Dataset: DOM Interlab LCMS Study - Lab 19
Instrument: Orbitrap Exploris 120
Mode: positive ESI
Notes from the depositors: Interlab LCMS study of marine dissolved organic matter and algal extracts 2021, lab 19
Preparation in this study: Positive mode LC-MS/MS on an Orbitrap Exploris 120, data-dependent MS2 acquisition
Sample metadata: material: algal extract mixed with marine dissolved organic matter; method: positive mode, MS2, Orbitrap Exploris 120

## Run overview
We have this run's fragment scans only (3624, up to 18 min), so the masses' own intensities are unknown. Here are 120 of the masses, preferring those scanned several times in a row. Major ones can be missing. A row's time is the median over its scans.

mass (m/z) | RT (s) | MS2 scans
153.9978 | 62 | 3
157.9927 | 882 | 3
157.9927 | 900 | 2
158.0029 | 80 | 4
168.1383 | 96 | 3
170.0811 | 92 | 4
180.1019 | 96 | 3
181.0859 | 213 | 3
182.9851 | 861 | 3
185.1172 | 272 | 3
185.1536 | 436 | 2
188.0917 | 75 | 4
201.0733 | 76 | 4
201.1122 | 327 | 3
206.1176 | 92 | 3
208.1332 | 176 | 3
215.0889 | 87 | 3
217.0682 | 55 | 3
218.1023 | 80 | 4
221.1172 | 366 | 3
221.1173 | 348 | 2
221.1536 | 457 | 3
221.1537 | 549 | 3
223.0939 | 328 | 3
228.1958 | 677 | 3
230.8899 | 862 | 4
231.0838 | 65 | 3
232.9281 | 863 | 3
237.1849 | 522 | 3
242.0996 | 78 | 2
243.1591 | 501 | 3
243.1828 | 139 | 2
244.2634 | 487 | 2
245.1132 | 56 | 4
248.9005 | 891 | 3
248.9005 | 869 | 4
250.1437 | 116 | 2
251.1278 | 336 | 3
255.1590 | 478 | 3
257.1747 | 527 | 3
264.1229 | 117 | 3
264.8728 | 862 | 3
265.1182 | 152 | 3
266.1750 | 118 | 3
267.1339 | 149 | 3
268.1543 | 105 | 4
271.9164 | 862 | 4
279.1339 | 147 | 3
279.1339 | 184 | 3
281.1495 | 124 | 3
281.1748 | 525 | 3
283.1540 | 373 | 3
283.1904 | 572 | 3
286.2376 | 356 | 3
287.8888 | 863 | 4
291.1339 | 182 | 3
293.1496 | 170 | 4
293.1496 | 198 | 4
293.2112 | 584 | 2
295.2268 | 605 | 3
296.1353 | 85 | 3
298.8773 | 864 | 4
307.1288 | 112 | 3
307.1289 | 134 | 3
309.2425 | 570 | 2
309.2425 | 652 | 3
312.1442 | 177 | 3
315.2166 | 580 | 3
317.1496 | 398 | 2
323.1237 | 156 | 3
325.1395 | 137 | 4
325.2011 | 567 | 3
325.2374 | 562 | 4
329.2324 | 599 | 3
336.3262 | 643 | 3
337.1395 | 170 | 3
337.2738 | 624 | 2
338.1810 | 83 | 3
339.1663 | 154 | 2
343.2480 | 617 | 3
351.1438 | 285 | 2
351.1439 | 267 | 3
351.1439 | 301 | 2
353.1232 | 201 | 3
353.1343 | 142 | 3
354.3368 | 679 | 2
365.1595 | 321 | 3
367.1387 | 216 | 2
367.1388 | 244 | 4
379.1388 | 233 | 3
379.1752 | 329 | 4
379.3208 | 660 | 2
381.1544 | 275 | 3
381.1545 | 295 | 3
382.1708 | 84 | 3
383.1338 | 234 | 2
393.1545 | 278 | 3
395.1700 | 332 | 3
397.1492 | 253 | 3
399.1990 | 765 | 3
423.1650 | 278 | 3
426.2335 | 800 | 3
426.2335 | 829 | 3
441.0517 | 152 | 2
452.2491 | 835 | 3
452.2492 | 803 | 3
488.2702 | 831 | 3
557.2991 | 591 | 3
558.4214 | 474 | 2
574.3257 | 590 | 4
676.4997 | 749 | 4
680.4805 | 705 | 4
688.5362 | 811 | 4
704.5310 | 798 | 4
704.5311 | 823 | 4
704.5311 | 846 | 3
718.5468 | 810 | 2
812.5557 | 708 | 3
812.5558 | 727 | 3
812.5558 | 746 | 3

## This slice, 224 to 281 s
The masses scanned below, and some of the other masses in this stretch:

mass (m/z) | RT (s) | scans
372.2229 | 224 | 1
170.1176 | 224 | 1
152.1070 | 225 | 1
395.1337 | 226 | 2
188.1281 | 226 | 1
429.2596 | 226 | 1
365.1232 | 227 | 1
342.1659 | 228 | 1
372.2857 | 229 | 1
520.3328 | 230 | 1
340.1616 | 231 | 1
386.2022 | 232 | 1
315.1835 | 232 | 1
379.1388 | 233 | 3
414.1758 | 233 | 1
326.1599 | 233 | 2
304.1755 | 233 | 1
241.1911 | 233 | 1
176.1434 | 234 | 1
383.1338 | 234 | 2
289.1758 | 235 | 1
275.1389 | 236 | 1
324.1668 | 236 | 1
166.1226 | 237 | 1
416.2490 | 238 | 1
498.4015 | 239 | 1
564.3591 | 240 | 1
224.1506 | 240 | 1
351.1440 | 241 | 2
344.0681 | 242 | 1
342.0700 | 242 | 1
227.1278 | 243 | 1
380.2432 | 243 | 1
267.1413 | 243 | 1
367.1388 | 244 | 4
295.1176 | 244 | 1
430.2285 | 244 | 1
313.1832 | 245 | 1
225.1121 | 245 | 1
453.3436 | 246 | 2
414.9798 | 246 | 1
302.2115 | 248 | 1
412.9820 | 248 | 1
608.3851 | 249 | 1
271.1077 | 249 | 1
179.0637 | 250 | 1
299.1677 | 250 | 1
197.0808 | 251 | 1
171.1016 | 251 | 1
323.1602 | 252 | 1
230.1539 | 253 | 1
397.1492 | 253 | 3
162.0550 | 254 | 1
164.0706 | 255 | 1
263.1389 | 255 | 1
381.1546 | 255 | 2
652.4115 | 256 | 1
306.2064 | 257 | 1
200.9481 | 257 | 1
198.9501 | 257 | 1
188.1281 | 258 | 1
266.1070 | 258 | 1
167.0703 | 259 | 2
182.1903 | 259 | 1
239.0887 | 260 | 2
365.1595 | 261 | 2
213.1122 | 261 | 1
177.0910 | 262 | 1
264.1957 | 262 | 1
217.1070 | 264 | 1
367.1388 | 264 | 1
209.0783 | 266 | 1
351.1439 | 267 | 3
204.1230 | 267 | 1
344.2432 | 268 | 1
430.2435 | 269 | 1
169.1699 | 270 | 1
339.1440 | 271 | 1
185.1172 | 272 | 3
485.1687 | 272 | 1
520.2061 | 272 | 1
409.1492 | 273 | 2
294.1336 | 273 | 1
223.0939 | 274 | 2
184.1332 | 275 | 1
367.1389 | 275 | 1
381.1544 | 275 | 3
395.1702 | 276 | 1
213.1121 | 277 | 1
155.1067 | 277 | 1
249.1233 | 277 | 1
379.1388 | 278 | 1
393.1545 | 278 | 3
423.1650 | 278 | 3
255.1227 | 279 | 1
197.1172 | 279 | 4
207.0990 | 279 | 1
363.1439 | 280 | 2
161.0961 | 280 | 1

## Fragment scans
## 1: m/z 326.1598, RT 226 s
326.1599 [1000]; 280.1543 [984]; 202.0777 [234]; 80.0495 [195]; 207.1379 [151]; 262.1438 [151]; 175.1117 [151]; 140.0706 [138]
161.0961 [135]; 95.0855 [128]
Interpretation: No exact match. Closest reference: 3-Pyrrolidineacetic acid, 2-carboxy-4-[(1Z,3E,5R)-5-carboxy-1-methyl-1,3-hexadien-1-yl]-, (2S,3S,4S)-, CC(=CC=CC(C)C(=O)O)C1CNC(C(=O)O)C1CC(=O)O ([M+H]+ 312.1442), shifted by +14.0157 (+CH2). So [M+H]+ of C16H23NO6. Treat the relationship as a lead only.
Peaks: 80.0495 = C5H6N+; 95.0855 = C7H11+; 140.0706 = C7H10NO2+ (C9H14O4 lost); 161.0961 = C11H13O+ (C5H11NO5 lost); 175.1117 = C12H15O+ (C4H9NO5 lost); 207.1379 = C13H19O2+ (C3H5NO4 lost); 262.1438 = C15H20NO3+ (CH2O2 + H2O lost); 280.1543 = C15H22NO4+ (CH2O2 lost); 326.1599 = precursor

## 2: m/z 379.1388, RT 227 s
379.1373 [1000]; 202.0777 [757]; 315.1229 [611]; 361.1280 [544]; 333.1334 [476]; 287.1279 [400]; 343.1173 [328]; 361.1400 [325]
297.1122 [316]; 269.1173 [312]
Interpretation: Likely formula C19H22O8 ([M+H]+, ion C19H23O8+).
Peaks: 269.1173 = C17H17O3+ (C2H6O5 lost); 287.1279 = C17H19O4+ (C2H4O4 lost); 297.1122 = C18H17O4+; 315.1229 = C18H19O5+ (CH2O2 + H2O lost); 333.1334 = C18H21O6+ (CH2O2 lost); 343.1173 = C19H19O6+ (2 H2O lost); 361.1280 = C19H21O7+ (H2O lost); 379.1373 = precursor

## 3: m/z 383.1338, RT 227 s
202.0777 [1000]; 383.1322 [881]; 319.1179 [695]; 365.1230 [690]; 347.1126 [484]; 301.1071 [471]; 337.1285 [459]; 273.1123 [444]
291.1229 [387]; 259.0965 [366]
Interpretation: The ion is C18H23O9+.
Peaks: 259.0965 = C15H15O4+ (C3H8O5 lost); 273.1123 = C16H17O4+ (C2H6O5 lost); 291.1229 = C16H19O5+ (C2H4O4 lost); 301.1071 = C17H17O5+; 319.1179 = C17H19O6+ (CH2O2 + H2O lost); 337.1285 = C17H21O7+ (CH2O2 lost); 347.1126 = C18H19O7+ (2 H2O lost); 365.1230 = C18H21O8+ (H2O lost); 383.1322 = precursor

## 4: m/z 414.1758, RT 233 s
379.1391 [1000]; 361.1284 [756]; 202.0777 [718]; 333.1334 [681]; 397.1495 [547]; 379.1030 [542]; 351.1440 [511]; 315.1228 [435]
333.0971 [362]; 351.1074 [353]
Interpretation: The ion is C19H28NO9+.
Peaks: 315.1228 = C18H19O5+; 333.0971 = C17H17O7+; 333.1334 = C18H21O6+; 351.1074 = C17H19O8+; 351.1440 = C18H23O7+ (CH5NO2 lost); 361.1284 = C19H21O7+ (2 H2O + NH3 lost); 379.1391 = C19H23O8+ (H2O + NH3 lost); 397.1495 = C19H25O9+ (NH3 lost)

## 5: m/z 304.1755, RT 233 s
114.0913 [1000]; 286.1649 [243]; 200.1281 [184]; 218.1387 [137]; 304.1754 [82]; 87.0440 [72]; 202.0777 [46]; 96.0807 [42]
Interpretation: Likely formula C14H25NO6 ([M+H]+, ion C14H26NO6+).
Peaks: 87.0440 = C4H7O2+; 96.0807 = C6H10N+; 114.0913 = C6H12NO+ (C8H14O5 lost); 200.1281 = C10H18NO3+ (C4H8O3 lost); 218.1387 = C10H20NO4+ (C4H6O2 lost); 286.1649 = C14H24NO5+ (H2O lost); 304.1754 = precursor

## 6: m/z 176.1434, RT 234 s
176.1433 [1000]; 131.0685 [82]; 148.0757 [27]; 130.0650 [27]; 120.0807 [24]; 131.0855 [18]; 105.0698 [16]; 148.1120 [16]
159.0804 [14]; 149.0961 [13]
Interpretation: Best ion formula, uncertain: C12H18N+. The call may need more than this one scan.

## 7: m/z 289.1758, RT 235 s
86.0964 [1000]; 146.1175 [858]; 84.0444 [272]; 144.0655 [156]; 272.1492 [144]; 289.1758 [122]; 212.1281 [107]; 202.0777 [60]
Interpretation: Likely formula C13H24N2O5 ([M+H]+, ion C13H25N2O5+).
Peaks: 84.0444 = C4H6NO+; 86.0964 = C5H12N+; 144.0655 = C6H10NO3+ (C7H15NO2 lost); 146.1175 = C7H16NO2+ (C6H9NO3 lost); 212.1281 = C11H18NO3+ (C2H7NO2 lost); 272.1492 = C13H22NO5+ (NH3 lost); 289.1758 = precursor
Structure candidates for C13H24N2O5 [M+H]+, most likely first: COC(=O)C(N)CCC(=O)NC(CC(C)C)C(=O)OC (in silico): 13%; not listed: 87%

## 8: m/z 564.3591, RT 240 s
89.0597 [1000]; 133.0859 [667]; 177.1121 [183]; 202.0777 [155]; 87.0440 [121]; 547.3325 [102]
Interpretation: C24H50O13, [M+NH4]+: dodecaethylene glycol or an isomer (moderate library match). OCCOCCOCCOCCOCCOCCOCCOCCOCCOCCOCCOCCO.
Peaks: 87.0440 = C4H7O2+; 89.0597 = C4H9O2+; 133.0859 = C6H13O3+; 177.1121 = C8H17O4+; 547.3325 = C24H51O13+ (NH3 lost)

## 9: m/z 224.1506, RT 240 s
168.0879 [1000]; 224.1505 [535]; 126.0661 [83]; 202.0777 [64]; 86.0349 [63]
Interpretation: Likely formula C10H17N5O ([M+H]+, ion C10H18N5O+).
Peaks: 126.0661 = C5H8N3O+ (C5H10N2 lost); 168.0879 = C6H10N5O+ (C4H8 lost); 224.1505 = precursor
Structure candidates for C10H17N5O [M+H]+, most likely first: CC(C)(C)Nc1nc(NC2CC2)nc(=O)[nH]1: 49%; C=CCOc1nc(N)nc(NC(C)(C)C)n1 (in silico): 4%; not listed: 47%

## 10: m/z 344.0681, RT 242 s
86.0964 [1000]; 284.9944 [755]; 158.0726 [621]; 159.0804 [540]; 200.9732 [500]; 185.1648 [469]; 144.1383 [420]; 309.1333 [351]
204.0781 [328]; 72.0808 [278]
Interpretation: Reads as metal adduct ion.

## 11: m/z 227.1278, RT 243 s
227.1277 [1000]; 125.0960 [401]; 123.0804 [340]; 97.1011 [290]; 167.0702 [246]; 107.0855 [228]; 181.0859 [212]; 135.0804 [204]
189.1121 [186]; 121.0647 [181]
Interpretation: The ion is C12H19O4+.
Peaks: 97.1011 = C7H13+ (C5H6O4 lost); 107.0855 = C8H11+ (C4H8O4 lost); 121.0647 = C8H9O+ (C4H10O3 lost); 125.0960 = C8H13O+ (C4H6O3 lost); 135.0804 = C9H11O+ (C3H8O3 lost); 167.0702 = C9H11O3+ (C3H8O lost); 181.0859 = C10H13O3+ (C2H6O lost); 189.1121 = C9H17O4+ (C3H2 lost); 227.1277 = precursor

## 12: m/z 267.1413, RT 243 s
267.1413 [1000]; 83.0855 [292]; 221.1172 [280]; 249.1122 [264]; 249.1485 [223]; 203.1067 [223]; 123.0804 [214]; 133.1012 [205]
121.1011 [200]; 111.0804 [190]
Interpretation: Best ion formula, uncertain: C15H23O2S+. The call may need more than this one scan.
Peaks: 83.0855 = C6H11+ (C9H12O2S lost); 111.0804 = C7H11O+ (C8H12OS lost); 133.1012 = C10H13+ (C5H10O2S lost); 203.1067 = C13H15O2+; 267.1413 = precursor

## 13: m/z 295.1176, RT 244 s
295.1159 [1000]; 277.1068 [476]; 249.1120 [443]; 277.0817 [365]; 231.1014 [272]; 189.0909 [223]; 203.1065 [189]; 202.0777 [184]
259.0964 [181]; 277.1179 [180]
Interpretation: Likely formula C15H18O6 ([M+H]+, ion C15H19O6+).
Peaks: 189.0909 = C12H13O2+ (C3H6O4 lost); 203.1065 = C13H15O2+ (C2H4O4 lost); 231.1014 = C14H15O3+ (CH2O2 + H2O lost); 249.1120 = C14H17O4+ (CH2O2 lost); 259.0964 = C15H15O4+ (2 H2O lost); 277.1068 = C15H17O5+ (H2O lost); 295.1159 = precursor

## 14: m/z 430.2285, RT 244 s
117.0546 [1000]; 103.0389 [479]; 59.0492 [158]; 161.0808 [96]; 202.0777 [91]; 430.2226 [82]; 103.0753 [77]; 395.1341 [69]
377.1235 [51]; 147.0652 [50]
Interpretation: [M+NH4]+ of C17H32O11, probably COC(=O)COCCOCCOCCOCCOCCOCCOCC(=O)O.
Peaks: 59.0492 = C3H7O+; 103.0389 = C4H7O3+; 103.0753 = C5H11O2+; 117.0546 = C5H9O3+; 147.0652 = C6H11O4+; 161.0808 = C7H13O4+
Structure candidates for C17H32O11 [M+NH4]+, most likely first: COC(=O)COCCOCCOCCOCCOCCOCCOCC(=O)O: 72%; not listed: 28%

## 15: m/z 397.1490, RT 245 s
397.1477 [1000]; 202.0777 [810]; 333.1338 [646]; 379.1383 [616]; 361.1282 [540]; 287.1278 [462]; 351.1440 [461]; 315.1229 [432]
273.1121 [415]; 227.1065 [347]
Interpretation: Likely formula C19H24O9 ([M+H]+, ion C19H25O9+).
Peaks: 227.1065 = C15H15O2+ (C4H10O7 lost); 273.1121 = C16H17O4+ (C3H8O5 lost); 287.1278 = C17H19O4+ (C2H6O5 lost); 315.1229 = C18H19O5+; 333.1338 = C18H21O6+ (CH2O2 + H2O lost); 351.1440 = C18H23O7+ (CH2O2 lost); 361.1282 = C19H21O7+ (2 H2O lost); 379.1383 = C19H23O8+ (H2O lost); 397.1477 = precursor

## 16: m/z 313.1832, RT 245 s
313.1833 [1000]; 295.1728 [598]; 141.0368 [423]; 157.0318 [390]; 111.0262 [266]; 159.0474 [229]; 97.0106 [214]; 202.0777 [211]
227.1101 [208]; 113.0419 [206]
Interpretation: Level 4: C17H29O3S+.
Peaks: 97.0106 = C5H5S+; 111.0262 = C6H7S+; 113.0419 = C6H9S+; 141.0368 = C7H9OS+ (C10H20O2 lost); 157.0318 = C7H9O2S+ (C10H20O lost); 159.0474 = C7H11O2S+ (C10H18O lost); 227.1101 = C12H19O2S+ (C5H10O lost); 295.1728 = C17H27O2S+ (H2O lost); 313.1833 = precursor

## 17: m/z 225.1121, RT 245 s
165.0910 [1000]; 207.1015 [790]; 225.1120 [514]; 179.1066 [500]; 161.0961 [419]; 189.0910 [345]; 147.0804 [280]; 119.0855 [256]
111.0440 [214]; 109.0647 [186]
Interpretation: The ion is C12H17O4+.
Peaks: 109.0647 = C7H9O+ (C5H8O3 lost); 111.0440 = C6H7O2+ (C6H10O2 lost); 119.0855 = C9H11+ (C3H6O4 lost); 147.0804 = C10H11O+ (C2H6O3 lost); 161.0961 = C11H13O+ (CH2O2 + H2O lost); 165.0910 = C10H13O2+ (C2H4O2 lost); 179.1066 = C11H15O2+ (CH2O2 lost); 189.0910 = C12H13O2+ (2 H2O lost); 207.1015 = C12H15O3+ (H2O lost); 225.1120 = precursor

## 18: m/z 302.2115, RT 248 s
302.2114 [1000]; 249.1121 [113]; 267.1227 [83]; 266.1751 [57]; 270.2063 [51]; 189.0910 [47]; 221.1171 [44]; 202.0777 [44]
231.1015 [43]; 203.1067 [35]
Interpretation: No confident match or formula.

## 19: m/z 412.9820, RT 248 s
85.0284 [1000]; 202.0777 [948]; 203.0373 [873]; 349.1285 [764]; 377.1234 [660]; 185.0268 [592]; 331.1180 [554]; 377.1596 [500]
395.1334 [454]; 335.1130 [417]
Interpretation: By mass alone: 85.0284 C4H5O2+.

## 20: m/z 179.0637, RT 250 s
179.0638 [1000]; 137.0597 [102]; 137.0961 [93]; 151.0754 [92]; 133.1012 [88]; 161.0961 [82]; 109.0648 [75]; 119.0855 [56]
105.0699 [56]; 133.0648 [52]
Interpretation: Best ion formula, uncertain: C9H11N2S+. The call may need more than this one scan.

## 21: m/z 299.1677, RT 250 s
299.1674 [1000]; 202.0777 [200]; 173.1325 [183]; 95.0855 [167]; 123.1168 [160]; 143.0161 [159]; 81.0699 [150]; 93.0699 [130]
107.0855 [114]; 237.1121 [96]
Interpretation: By mass alone: 107.0855 C8H11+, 95.0855 C7H11+, 93.0699 C7H9+, 81.0699 C6H9+.

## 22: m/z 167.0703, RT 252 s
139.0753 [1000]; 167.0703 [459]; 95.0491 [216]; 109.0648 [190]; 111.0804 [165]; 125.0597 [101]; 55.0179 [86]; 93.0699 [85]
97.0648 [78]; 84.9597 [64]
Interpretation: Likely formula C9H10O3 ([M+H]+, ion C9H11O3+).
Peaks: 55.0179 = C3H3O+ (C6H8O2 lost); 93.0699 = C7H9+ (C2H2O3 lost); 95.0491 = C6H7O+ (C3H4O2 lost); 97.0648 = C6H9O+ (C3H2O2 lost); 109.0648 = C7H9O+ (C2H2O2 lost); 111.0804 = C7H11O+ (C2O2 lost); 125.0597 = C7H9O2+ (C2H2O lost); 139.0753 = C8H11O2+ (CO lost); 167.0703 = precursor

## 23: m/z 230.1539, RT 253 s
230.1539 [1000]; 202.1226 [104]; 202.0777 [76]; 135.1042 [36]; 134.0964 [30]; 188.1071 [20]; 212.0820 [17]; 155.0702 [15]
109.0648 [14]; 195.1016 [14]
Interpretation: Precursor loses C2H4 to 202.1226, C3H6 to 188.1071. By mass alone: 134.0964 C9H12N+, 109.0648 C7H9O+.

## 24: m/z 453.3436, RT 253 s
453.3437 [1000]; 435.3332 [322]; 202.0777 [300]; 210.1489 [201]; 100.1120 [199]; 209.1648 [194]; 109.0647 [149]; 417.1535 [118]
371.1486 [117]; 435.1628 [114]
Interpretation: Precursor loses H2O to 435.3332. By mass alone: 109.0647 C7H9O+, 100.1120 C6H14N+.

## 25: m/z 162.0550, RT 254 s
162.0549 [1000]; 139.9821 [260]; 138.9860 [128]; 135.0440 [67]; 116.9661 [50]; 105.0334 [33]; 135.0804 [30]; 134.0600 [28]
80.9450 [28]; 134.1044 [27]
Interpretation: Best ion formula, uncertain: C9H8NO2+. The call may need more than this one scan.

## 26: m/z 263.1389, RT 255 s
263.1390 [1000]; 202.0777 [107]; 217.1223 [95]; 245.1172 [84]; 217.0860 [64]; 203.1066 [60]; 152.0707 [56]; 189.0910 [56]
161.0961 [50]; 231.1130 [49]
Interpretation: Best ion formula, uncertain: C14H19N2O3+. The call may need more than this one scan.
Peaks: 152.0707 = C8H10NO2+ (C6H9NO lost); 161.0961 = C11H13O+ (C3H6N2O2 lost); 189.0910 = C12H13O2+ (C2H6N2O lost); 203.1066 = C13H15O2+ (CH4N2O lost); 217.0860 = C13H13O3+ (CH6N2 lost); 231.1130 = C13H15N2O2+ (CH4O lost); 263.1390 = precursor

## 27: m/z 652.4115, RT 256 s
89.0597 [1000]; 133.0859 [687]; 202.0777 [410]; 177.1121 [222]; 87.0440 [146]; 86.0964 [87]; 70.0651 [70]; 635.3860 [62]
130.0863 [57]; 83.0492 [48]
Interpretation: [M+NH4]+ of C28H58O15, probably HO-PEG14-OH, OCCOCCOCCOCCOCCOCCOCCOCCOCCOCCOCCOCCOCCOCCO. Likely class: Organooxygen compounds.
Peaks: 83.0492 = C5H7O+; 87.0440 = C4H7O2+; 89.0597 = C4H9O2+; 133.0859 = C6H13O3+; 177.1121 = C8H17O4+; 635.3860 = C28H59O15+ (NH3 lost)
Structure candidates for C28H58O15 [M+NH4]+, most likely first: HO-PEG14-OH, OCCOCCOCCOCCOCCOCCOCCOCCOCCOCCOCCOCCOCCOCCO: 83%; not listed: 17%

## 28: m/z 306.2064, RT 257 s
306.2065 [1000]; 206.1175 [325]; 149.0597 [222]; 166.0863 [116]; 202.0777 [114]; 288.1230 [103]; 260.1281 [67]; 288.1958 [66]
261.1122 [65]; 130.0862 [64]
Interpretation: Likely formula C18H27NO3 ([M+H]+, ion C18H28NO3+).
Peaks: 130.0862 = C6H12NO2+ (C12H16O lost); 149.0597 = C9H9O2+ (C9H19NO lost); 166.0863 = C9H12NO2+ (C9H16O lost); 206.1175 = C12H16NO2+ (C6H12O lost); 288.1958 = C18H26NO2+ (H2O lost); 306.2065 = precursor

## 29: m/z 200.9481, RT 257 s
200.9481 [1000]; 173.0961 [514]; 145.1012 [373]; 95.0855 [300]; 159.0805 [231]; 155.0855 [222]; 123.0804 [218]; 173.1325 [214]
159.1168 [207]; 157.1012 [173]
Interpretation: Unknown.

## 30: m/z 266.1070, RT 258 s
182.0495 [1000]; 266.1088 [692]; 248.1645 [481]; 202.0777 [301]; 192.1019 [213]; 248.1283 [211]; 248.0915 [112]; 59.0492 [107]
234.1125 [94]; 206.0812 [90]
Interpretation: Likely formula C11H15N5OS ([M+H]+, ion C11H16N5OS+).

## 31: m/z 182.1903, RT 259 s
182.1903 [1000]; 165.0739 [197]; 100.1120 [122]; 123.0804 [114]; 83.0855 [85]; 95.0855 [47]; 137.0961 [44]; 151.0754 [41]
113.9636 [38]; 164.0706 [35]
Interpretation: The ion is C12H24N+.

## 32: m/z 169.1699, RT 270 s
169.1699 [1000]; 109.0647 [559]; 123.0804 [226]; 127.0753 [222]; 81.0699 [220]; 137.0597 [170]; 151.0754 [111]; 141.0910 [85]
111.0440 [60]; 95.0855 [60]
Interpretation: By mass alone: 95.0855 C7H11+, 81.0699 C6H9+.

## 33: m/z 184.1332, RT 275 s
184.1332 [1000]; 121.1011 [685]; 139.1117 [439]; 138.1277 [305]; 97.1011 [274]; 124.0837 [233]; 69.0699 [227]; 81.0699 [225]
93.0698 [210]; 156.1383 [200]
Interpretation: The ion is C10H18NO2+.
Peaks: 69.0699 = C5H9+ (C5H9NO2 lost); 81.0699 = C6H9+ (C4H9NO2 lost); 93.0698 = C7H9+ (C3H9NO2 lost); 97.1011 = C7H13+ (C3H5NO2 lost); 138.1277 = C9H16N+ (CH2O2 lost); 139.1117 = C9H15O+ (CH3NO lost); 156.1383 = C9H18NO+ (CO lost); 184.1332 = precursor

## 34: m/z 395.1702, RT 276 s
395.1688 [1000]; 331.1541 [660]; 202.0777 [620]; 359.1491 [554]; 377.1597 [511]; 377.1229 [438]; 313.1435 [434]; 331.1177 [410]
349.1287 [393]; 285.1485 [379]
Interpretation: Likely formula C20H26O8 ([M+H]+, ion C20H27O8+).
Peaks: 285.1485 = C18H21O3+ (C2H6O5 lost); 313.1435 = C19H21O4+; 331.1177 = C18H19O6+; 331.1541 = C19H23O5+ (CH2O2 + H2O lost); 349.1287 = C18H21O7+ (C2H6O lost); 359.1491 = C20H23O6+ (2 H2O lost); 377.1597 = C20H25O7+ (H2O lost); 395.1688 = precursor

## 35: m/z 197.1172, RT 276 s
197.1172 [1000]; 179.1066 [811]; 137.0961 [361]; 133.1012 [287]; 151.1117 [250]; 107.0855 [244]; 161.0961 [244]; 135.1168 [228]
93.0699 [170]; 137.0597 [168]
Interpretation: The ion is C11H17O3+.
Peaks: 93.0699 = C7H9+ (C4H8O3 lost); 107.0855 = C8H11+ (C3H6O3 lost); 133.1012 = C10H13+ (CH2O2 + H2O lost); 135.1168 = C10H15+ (CH2O3 lost); 137.0597 = C8H9O2+ (C3H8O lost); 151.1117 = C10H15O+ (CH2O2 lost); 161.0961 = C11H13O+ (2 H2O lost); 179.1066 = C11H15O2+ (H2O lost); 197.1172 = precursor

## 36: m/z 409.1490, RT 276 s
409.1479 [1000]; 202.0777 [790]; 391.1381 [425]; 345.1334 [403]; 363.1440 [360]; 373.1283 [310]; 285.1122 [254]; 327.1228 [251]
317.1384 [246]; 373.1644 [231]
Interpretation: Likely formula C20H24O9 ([M+H]+, ion C20H25O9+).
Peaks: 285.1122 = C17H17O4+ (C3H8O5 lost); 317.1384 = C18H21O5+ (C2H4O4 lost); 327.1228 = C19H19O5+; 345.1334 = C19H21O6+ (CH2O2 + H2O lost); 363.1440 = C19H23O7+ (CH2O2 lost); 373.1283 = C20H21O7+ (2 H2O lost); 391.1381 = C20H23O8+ (H2O lost); 409.1479 = precursor
Structure candidates for C20H24O9 [M+H]+, most likely first: Eurycomanone, C=C1C(O)C2(O)OCC34C(CC5C(C)=CC(=O)C(O)C5(C)C23)OC(=O)C(O)C14O: 13%; CC1C(=O)OC2C(O)C34C5CC(C(C)(C)C)C36CC(=O)OC6OC4(C(=O)O5)C12O: 5%; not listed: 82%

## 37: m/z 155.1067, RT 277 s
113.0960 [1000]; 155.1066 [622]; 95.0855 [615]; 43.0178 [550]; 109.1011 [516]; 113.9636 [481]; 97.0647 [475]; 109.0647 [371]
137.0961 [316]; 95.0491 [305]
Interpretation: Likely formula C9H14O2 ([M+H]+, ion C9H15O2+).
Peaks: 43.0178 = C2H3O+ (C7H12O lost); 95.0491 = C6H7O+ (C3H8O lost); 95.0855 = C7H11+ (C2H4O2 lost); 97.0647 = C6H9O+ (C3H6O lost); 109.0647 = C7H9O+ (C2H6O lost); 109.1011 = C8H13+ (CH2O2 lost); 113.0960 = C7H13O+ (C2H2O lost); 155.1066 = precursor

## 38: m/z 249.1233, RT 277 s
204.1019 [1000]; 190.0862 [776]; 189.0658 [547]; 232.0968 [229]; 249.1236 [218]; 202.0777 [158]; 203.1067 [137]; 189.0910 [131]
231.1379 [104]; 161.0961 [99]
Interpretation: Best ion formula, uncertain: C13H17N2O3+. The call may need more than this one scan.
Peaks: 161.0961 = C11H13O+ (C2H4N2O2 lost); 189.0658 = C10H9N2O2+ (C3H8O lost); 189.0910 = C12H13O2+ (CH4N2O lost); 190.0862 = C11H12NO2+ (C2H5NO lost); 204.1019 = C12H14NO2+ (CH3NO lost); 232.0968 = C13H14NO3+ (NH3 lost); 249.1236 = precursor

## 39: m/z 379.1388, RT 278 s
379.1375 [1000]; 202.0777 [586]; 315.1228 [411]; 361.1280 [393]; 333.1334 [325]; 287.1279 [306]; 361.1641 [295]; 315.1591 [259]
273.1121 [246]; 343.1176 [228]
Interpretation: Likely formula C19H22O8 ([M+H]+, ion C19H23O8+).
Peaks: 273.1121 = C16H17O4+ (C3H6O4 lost); 287.1279 = C17H19O4+ (C2H4O4 lost); 315.1228 = C18H19O5+ (CH2O2 + H2O lost); 333.1334 = C18H21O6+ (CH2O2 lost); 343.1176 = C19H19O6+ (2 H2O lost); 361.1280 = C19H21O7+ (H2O lost); 379.1375 = precursor

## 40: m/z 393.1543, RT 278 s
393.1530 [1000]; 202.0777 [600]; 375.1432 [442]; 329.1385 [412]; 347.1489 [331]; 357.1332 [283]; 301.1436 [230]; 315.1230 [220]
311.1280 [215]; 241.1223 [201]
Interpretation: Likely formula C20H24O8 ([M+H]+, ion C20H25O8+).
Peaks: 241.1223 = C16H17O2+ (C4H8O6 lost); 301.1436 = C18H21O4+ (C2H4O4 lost); 311.1280 = C19H19O4+; 315.1230 = C18H19O5+ (C2H6O3 lost); 329.1385 = C19H21O5+ (CH2O2 + H2O lost); 347.1489 = C19H23O6+ (CH2O2 lost); 357.1332 = C20H21O6+ (2 H2O lost); 375.1432 = C20H23O7+ (H2O lost); 393.1530 = precursor

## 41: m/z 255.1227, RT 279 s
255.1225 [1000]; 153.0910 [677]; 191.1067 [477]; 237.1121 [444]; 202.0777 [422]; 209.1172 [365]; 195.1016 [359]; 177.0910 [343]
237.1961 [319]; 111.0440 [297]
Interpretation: Formula only (level 4): C13H18O5, [M+H]+.
Peaks: 111.0440 = C6H7O2+ (C7H12O3 lost); 153.0910 = C9H13O2+ (C4H6O3 lost); 177.0910 = C11H13O2+ (C2H6O3 lost); 191.1067 = C12H15O2+ (CH2O2 + H2O lost); 195.1016 = C11H15O3+ (C2H4O2 lost); 209.1172 = C12H17O3+ (CH2O2 lost); 237.1121 = C13H17O4+ (H2O lost); 255.1225 = precursor

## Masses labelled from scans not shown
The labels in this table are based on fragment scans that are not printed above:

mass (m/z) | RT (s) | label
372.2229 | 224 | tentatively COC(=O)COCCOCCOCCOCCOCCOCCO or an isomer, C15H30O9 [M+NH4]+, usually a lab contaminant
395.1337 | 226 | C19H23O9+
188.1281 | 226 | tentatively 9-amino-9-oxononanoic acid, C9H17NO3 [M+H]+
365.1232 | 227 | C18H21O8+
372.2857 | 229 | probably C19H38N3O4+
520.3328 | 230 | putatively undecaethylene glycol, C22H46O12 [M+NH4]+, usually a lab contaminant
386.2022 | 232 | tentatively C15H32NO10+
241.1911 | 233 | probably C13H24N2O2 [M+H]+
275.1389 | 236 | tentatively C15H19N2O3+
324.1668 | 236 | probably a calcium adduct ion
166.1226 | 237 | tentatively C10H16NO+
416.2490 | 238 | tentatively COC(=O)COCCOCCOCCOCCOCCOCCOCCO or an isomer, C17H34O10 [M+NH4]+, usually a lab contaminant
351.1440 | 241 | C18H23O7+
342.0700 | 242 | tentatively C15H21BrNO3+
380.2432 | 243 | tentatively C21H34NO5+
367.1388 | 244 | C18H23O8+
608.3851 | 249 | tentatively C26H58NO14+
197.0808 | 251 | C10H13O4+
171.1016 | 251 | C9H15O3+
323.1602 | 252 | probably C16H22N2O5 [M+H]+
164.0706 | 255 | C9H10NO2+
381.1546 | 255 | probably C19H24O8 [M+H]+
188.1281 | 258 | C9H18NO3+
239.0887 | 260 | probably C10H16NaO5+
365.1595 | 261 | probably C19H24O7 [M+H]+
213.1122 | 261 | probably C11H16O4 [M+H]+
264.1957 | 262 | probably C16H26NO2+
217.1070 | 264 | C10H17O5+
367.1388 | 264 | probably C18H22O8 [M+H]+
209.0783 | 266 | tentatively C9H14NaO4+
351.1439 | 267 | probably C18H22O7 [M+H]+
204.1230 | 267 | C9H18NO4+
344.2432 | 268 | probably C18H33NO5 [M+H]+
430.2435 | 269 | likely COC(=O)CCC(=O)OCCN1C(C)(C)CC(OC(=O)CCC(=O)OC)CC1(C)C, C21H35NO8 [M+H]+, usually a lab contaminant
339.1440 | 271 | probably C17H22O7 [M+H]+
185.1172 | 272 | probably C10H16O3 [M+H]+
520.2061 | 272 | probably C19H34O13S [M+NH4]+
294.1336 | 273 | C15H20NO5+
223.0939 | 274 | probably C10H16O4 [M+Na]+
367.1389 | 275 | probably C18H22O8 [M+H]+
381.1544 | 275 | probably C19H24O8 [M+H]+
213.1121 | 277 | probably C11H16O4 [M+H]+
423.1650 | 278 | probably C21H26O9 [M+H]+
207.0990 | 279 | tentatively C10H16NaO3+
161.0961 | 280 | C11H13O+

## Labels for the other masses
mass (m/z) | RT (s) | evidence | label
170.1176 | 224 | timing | probably [M+H-H2O]+ of the molecule that gives 188.1281 (tentatively 9-amino-9-oxononanoic acid)
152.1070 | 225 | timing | probably [M+H-2H2O]+ of the molecule that gives 188.1281 (tentatively 9-amino-9-oxononanoic acid)
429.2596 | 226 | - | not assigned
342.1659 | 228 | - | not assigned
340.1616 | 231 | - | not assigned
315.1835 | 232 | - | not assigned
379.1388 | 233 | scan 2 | probably C19H22O8 [M+H]+
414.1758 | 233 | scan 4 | C19H28NO9+
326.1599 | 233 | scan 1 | probably C16H23NO6 [M+H]+
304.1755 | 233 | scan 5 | probably C14H25NO6 [M+H]+
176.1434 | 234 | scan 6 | tentatively C12H18N+
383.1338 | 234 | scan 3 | C18H23O9+
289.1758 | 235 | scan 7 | probably C13H24N2O5 [M+H]+
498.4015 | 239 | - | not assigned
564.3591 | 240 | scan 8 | tentatively dodecaethylene glycol or an isomer, C24H50O13 [M+NH4]+, usually a lab contaminant
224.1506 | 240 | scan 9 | probably C10H17N5O [M+H]+
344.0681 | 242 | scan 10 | probably a metal adduct ion
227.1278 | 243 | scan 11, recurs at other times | C12H19O4+ (perhaps background, or a peak's tail)
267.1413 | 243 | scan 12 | tentatively C15H23O2S+
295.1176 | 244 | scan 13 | probably C15H18O6 [M+H]+
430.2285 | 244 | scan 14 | likely COC(=O)COCCOCCOCCOCCOCCOCCOCC(=O)O, C17H32O11 [M+NH4]+, usually a lab contaminant
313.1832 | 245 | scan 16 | C17H29O3S+
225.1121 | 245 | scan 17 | C12H17O4+
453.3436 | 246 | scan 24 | not assigned
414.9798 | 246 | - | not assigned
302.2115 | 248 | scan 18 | not assigned
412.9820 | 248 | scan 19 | not assigned
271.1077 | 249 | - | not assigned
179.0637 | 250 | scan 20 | tentatively C9H11N2S+
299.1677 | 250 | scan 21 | not assigned
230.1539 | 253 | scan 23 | not assigned
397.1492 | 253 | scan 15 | probably C19H24O9 [M+H]+
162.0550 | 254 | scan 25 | tentatively C9H8NO2+
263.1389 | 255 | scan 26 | tentatively C14H19N2O3+
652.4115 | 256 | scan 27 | likely HO-PEG14-OH, C28H58O15 [M+NH4]+, usually a lab contaminant
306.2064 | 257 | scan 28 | probably C18H27NO3 [M+H]+
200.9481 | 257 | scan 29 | not assigned
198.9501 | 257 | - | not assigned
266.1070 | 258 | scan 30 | probably C11H15N5OS [M+H]+
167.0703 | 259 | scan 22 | probably C9H10O3 [M+H]+
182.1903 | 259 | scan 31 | probably C12H24N+
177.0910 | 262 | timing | probably [M+H-2H2O]+ of the molecule that gives 213.1122 (C11H16O4)
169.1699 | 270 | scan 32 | not assigned
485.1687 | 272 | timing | probably [M+H-H2O]+ of the molecule that gives 520.2061 (C19H34O13S)
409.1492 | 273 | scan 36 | probably C20H24O9 [M+H]+
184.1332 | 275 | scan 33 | C10H18NO2+
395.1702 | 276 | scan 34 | probably C20H26O8 [M+H]+
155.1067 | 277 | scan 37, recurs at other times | probably C9H14O2 [M+H]+ (perhaps background, or a peak's tail)
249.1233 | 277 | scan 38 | tentatively C13H17N2O3+
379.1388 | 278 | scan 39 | probably C19H22O8 [M+H]+
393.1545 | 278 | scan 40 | probably C20H24O8 [M+H]+
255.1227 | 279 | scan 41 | probably C13H18O5 [M+H]+
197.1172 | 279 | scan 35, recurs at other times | C11H17O3+ (perhaps background, or a peak's tail)
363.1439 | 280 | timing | probably [M+H-H2O]+ of the molecule that gives 381.1544 (C19H24O8)

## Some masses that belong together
- At 226 s, 3 masses probably come from one molecule, tentatively 9-amino-9-oxononanoic acid (C9H17NO3): 188.1281 [M+H]+, 170.1176 [M+H-H2O]+ and 152.1070 [M+H-2H2O]+.
- At 261 s, 2 masses probably come from one molecule, C11H16O4: 213.1122 [M+H]+ and 177.0910 [M+H-2H2O]+.
- At 272 s, 2 masses probably come from one molecule, C19H34O13S: 520.2061 [M+NH4]+ and 485.1687 [M+H-H2O]+.
- At 275 s, 2 masses probably come from one molecule, C19H24O8: 381.1544 [M+H]+ and 363.1439 [M+H-H2O]+.